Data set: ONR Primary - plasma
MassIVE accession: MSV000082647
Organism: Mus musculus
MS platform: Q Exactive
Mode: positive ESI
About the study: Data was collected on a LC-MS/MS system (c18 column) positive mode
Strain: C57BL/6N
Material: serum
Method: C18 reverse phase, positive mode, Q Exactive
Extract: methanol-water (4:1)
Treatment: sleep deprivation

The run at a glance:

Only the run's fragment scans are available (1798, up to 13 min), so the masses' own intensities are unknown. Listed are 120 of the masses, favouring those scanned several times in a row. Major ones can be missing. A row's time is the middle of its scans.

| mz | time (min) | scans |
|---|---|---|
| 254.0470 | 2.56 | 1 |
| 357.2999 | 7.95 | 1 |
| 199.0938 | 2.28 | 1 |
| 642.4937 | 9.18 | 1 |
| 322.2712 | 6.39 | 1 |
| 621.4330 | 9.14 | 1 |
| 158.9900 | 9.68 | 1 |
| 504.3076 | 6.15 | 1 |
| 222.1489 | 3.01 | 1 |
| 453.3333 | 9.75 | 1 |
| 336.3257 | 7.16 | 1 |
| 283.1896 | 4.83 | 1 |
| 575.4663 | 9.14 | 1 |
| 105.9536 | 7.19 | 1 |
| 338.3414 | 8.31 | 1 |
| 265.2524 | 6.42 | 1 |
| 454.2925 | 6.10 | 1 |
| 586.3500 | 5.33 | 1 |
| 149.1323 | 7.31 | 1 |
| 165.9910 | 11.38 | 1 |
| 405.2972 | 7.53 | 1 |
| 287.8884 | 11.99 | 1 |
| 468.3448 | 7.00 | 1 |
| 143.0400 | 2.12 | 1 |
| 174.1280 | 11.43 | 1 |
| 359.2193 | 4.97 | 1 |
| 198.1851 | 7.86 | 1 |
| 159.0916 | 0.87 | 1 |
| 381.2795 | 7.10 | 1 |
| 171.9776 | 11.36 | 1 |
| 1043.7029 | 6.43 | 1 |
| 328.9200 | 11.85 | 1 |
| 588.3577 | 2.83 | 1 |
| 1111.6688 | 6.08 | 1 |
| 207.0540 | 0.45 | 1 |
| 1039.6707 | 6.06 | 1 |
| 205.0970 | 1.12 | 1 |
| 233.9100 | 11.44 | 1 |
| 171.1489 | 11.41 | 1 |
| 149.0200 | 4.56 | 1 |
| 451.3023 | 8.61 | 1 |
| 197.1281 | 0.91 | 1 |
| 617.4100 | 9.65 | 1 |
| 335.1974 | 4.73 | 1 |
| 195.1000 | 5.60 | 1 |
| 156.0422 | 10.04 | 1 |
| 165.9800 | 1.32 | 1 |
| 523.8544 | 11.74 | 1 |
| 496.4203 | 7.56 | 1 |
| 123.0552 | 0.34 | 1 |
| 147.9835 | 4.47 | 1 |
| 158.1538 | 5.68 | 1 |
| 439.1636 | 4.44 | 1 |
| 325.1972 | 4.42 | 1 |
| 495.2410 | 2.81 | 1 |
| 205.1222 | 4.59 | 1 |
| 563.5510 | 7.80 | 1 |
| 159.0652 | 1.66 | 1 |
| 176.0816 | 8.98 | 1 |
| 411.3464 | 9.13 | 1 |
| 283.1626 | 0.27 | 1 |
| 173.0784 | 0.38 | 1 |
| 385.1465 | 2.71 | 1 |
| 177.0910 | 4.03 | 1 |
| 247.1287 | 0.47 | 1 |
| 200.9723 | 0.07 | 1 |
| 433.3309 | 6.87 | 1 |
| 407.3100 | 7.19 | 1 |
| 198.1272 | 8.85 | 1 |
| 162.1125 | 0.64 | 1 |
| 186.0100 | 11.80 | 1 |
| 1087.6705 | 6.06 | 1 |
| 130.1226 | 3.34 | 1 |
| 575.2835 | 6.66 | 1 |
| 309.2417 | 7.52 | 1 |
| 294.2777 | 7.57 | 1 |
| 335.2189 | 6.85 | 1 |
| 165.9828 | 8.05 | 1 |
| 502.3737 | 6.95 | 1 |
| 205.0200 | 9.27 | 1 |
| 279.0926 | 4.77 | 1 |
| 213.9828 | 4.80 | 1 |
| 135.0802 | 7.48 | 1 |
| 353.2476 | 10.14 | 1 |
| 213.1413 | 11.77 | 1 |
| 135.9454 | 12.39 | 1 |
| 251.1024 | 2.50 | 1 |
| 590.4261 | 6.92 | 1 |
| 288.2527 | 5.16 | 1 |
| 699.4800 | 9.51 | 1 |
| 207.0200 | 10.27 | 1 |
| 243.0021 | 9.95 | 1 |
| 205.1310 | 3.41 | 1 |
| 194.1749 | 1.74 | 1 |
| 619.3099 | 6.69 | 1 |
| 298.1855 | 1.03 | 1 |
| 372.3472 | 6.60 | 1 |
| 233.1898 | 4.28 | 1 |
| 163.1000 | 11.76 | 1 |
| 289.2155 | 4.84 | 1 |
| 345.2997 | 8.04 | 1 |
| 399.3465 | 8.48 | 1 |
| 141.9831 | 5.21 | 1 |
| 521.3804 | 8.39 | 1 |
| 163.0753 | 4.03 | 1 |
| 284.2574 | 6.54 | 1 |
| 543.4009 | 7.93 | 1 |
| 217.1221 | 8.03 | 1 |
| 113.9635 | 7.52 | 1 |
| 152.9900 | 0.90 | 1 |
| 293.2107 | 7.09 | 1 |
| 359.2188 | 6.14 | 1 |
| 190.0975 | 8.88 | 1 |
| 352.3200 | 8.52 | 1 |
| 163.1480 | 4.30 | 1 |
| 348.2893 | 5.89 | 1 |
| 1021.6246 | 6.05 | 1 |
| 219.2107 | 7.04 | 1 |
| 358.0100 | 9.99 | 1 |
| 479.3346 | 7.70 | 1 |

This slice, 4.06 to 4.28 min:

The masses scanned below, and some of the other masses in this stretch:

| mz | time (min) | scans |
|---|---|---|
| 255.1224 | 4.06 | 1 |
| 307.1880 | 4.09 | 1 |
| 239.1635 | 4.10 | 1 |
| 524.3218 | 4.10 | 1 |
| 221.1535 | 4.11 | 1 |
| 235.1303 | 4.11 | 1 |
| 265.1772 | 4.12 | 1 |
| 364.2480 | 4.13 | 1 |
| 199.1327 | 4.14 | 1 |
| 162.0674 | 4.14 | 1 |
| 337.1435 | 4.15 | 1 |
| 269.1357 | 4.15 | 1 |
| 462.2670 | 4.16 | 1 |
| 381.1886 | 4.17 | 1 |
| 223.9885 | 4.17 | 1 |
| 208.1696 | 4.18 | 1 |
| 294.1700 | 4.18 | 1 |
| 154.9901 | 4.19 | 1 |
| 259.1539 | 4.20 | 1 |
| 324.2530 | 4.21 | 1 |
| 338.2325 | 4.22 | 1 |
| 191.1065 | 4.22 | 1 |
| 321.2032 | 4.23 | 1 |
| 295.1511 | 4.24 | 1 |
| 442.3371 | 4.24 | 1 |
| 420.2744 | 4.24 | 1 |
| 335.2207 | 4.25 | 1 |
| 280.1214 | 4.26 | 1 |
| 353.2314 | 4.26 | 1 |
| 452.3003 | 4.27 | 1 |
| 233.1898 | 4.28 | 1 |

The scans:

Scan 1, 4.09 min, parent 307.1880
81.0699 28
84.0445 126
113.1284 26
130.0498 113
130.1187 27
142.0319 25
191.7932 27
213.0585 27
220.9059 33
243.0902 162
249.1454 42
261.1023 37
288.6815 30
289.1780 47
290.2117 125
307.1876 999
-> Neutral losses: H2O to 289.1780. Fragments with one fitting formula: 130.0498 C5H8NO3+, 84.0445 C4H6NO+, 81.0699 C6H9+.

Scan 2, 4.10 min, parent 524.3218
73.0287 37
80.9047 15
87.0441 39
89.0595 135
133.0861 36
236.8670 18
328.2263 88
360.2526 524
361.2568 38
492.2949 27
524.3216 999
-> Tentative composition C28H46NO8+. Estimated probability 0.64.
Peak assignments:
- 524.3216 precursor
- 492.2949 C27H42NO7+ loss of CH4O
- 360.2526 C22H34NO3+
- 328.2263 C21H30NO2+
- 87.0441 C4H7O2+
- 73.0287 C3H5O2+

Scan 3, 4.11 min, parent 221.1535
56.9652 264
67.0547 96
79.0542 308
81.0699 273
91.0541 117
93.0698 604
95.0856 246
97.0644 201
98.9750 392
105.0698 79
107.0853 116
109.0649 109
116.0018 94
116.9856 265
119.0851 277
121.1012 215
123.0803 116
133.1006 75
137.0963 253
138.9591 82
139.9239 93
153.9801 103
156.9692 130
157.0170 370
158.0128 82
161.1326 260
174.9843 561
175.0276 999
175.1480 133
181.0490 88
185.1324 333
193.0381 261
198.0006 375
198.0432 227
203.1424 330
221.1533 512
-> The ion is C14H21O2+.

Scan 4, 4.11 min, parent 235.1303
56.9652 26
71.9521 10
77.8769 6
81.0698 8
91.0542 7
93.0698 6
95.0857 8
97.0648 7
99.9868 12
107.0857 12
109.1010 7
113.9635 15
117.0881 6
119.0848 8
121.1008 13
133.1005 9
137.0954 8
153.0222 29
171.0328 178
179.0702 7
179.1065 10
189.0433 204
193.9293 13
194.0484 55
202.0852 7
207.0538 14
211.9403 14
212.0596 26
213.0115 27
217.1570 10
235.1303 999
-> Tentative composition C12H20NaO3+. Another ion of the same compound would help confirm this.

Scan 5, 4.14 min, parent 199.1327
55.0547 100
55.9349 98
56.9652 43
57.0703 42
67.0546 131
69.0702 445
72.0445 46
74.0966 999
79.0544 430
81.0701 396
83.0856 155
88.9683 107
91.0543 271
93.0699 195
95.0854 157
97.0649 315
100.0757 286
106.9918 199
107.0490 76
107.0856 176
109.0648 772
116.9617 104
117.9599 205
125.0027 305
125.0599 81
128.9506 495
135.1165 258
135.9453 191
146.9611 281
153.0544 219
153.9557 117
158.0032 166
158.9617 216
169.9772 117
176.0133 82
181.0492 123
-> Tentative composition C11H19O3+. Some main peaks are unassigned, so the spectrum may be mixed.

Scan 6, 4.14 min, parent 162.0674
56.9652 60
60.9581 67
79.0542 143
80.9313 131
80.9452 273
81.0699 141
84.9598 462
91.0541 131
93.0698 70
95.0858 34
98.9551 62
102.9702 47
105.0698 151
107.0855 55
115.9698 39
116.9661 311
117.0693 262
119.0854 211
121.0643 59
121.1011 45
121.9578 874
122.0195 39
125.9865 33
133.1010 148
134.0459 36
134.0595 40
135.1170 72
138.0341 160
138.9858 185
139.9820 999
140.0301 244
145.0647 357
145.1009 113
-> Fragments with one fitting formula: 117.0693 C9H9+, 105.0698 C8H9+, 93.0698 C7H9+, 91.0541 C7H7+, 81.0699 C6H9+, 79.0542 C6H7+.

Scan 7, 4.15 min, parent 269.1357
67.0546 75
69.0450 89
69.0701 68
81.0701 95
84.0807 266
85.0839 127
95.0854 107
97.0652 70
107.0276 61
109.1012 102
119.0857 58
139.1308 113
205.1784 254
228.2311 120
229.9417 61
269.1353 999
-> Fragments with one fitting formula: 119.0857 C9H11+, 109.1012 C8H13+, 97.0652 C6H9O+, 95.0854 C7H11+, 84.0807 C5H10N+, 81.0701 C6H9+, 69.0701 C5H9+, 69.0450 C3H5N2+, 67.0546 C5H7+.

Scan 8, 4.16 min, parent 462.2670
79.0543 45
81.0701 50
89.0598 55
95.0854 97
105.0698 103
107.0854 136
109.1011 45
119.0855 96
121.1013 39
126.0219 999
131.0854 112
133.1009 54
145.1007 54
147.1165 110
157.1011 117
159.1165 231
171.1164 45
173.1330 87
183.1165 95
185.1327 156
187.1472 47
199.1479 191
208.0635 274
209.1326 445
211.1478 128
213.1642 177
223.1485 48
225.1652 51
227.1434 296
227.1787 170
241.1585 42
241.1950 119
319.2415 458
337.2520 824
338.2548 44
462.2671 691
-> Tentative composition C26H40NO4S+. Estimated probability 0.64.
Peak assignments:
- 462.2671 precursor
- 337.2520 C24H33O+
- 319.2415 C24H31+
- 241.1950 C18H25+
- 241.1585 C17H21O+
- 227.1787 C17H23+
- 227.1434 C16H19O+
- 223.1485 C17H19+
- 213.1642 C16H21+
- 211.1478 C16H19+
- 209.1326 C16H17+
- 208.0635 C7H14NO4S+
- 199.1479 C15H19+
- 187.1472 C14H19+
- 185.1327 C14H17+
- 183.1165 C14H15+
- 173.1330 C13H17+
- 171.1164 C13H15+
- 159.1165 C12H15+
- 157.1011 C12H13+
- 147.1165 C11H15+
- 145.1007 C11H13+
- 133.1009 C10H13+
- 131.0854 C10H11+
- 126.0219 C2H8NO3S+
- 119.0855 C9H11+
- 109.1011 C8H13+
- 107.0854 C8H11+
- 105.0698 C8H9+
- 95.0854 C7H11+
- 81.0701 C6H9+
- 79.0543 C6H7+

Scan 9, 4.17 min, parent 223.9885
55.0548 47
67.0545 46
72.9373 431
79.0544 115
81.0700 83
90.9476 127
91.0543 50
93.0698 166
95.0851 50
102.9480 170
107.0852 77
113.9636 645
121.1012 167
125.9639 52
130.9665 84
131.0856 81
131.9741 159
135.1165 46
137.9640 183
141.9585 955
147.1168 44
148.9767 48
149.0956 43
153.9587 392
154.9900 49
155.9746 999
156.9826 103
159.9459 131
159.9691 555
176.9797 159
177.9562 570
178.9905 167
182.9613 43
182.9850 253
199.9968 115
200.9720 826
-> Reads as inorganic or metal-containing ion. Estimated probability 0.80.

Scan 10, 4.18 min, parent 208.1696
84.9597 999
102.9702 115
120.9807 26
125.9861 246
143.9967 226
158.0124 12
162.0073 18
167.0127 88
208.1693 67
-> Tentative composition C13H22NO+. This scan alone may not settle the call. Some main peaks are unassigned, so the spectrum may be mixed.

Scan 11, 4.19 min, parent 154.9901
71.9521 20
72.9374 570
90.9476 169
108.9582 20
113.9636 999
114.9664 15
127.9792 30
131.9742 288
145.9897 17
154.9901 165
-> Reads as inorganic or metal-containing ion. Estimated probability 0.80.

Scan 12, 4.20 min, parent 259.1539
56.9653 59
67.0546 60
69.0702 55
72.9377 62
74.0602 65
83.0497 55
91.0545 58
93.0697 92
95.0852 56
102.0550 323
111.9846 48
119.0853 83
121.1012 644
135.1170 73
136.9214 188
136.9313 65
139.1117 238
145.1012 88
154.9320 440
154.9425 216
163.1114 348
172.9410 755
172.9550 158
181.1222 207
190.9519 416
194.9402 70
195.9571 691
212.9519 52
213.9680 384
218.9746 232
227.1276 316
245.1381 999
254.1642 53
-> Tentative composition C13H23O5+. This scan alone may not settle the call. Some main peaks are unassigned, so the spectrum may be mixed.

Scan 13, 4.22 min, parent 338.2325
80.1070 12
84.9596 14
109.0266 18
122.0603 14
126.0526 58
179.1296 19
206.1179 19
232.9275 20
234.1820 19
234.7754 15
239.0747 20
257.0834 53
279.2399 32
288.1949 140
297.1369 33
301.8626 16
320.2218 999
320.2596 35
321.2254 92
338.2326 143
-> Likely formula C19H31NO4 ([M+H]+, ion C19H32NO4+). This scan alone may not settle the call. Estimated probability 0.78.
Peak assignments:
- 338.2326 precursor
- 320.2218 C19H30NO3+ loss of H2O
- 288.1949 C18H26NO2+

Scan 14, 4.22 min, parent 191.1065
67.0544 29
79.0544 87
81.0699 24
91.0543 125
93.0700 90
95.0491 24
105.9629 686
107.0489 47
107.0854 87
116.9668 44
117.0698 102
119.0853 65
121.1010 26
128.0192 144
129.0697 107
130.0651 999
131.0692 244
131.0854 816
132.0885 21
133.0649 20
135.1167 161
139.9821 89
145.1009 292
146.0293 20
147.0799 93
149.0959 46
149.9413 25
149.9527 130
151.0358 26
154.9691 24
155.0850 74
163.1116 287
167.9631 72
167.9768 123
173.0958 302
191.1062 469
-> The ion is C12H15O2+. Another ion of the same compound would help confirm this.

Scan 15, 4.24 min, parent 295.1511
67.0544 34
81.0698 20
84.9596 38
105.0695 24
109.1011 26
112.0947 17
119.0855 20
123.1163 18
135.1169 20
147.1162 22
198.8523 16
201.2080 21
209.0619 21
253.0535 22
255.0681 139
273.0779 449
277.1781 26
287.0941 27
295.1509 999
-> Tentative composition C14H24NaO5+. Another ion of the same compound would help confirm this.

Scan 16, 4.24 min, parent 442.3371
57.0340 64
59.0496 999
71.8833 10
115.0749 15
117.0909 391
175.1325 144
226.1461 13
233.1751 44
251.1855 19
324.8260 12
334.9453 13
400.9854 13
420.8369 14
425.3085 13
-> Likely PPG (7), CC(O)COC(C)COC(C)COC(C)COC(C)COC(C)COC(C)CO (C21H44O8, [M+NH4]+). Estimated probability 0.86. Likely class: Organooxygen compounds.
Ranked candidates for C21H44O8 [M+NH4]+:
- PPG (7), CC(O)COC(C)COC(C)COC(C)COC(C)COC(C)COC(C)CO: 0.86
- CC(O)COCC(C)OCC(C)OCC(C)OCC(C)OCC(C)OCC(C)O: 0.03
- something else: 0.11
Peak assignments:
- 233.1751 C12H25O4+
- 175.1325 C9H19O3+
- 117.0909 C6H13O2+
- 59.0496 C3H7O+
- 57.0340 C3H5O+

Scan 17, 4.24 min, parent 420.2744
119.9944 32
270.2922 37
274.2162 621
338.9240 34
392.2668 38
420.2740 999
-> Tentative composition C24H38NO5+. Estimated probability 0.72.
Peak assignments:
- 420.2740 precursor
- 274.2162 C18H28NO+

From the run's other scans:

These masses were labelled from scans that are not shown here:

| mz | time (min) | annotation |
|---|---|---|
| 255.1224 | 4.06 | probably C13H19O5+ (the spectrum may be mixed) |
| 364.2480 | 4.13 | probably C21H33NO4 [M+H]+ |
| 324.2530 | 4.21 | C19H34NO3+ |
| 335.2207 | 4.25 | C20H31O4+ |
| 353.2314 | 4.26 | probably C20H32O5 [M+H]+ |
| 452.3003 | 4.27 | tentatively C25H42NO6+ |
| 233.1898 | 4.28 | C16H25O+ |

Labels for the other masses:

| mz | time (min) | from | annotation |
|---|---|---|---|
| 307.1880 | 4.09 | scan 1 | not assigned |
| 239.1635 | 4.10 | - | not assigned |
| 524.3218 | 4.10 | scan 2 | tentatively C28H46NO8+ |
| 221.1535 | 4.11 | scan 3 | probably C14H21O2+ |
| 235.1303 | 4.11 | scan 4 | tentatively C12H20NaO3+ |
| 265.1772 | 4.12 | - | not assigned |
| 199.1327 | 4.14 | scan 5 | tentatively C11H19O3+ (the spectrum may be mixed) |
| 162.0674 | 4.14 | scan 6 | not assigned |
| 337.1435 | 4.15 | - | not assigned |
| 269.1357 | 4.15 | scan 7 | not assigned |
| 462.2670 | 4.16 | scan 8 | tentatively C26H40NO4S+ |
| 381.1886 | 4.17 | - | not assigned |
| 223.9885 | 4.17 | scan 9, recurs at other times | probably an inorganic or metal-containing ion (perhaps background, or a peak's tail) |
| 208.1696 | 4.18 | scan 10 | tentatively C13H22NO+ (the spectrum may be mixed) |
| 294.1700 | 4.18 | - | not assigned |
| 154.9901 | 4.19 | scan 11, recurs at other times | probably an inorganic or metal-containing ion (perhaps background, or a peak's tail) |
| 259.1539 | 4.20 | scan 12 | tentatively C13H23O5+ (the spectrum may be mixed) |
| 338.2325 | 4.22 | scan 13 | probably C19H31NO4 [M+H]+ |
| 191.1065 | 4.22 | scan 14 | probably C12H15O2+ |
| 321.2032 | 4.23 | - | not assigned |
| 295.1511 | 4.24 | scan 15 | tentatively C14H24NaO5+ |
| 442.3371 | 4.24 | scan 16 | likely PPG (7), C21H44O8 [M+NH4]+, usually a lab contaminant |
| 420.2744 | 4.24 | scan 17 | tentatively C24H38NO5+ |
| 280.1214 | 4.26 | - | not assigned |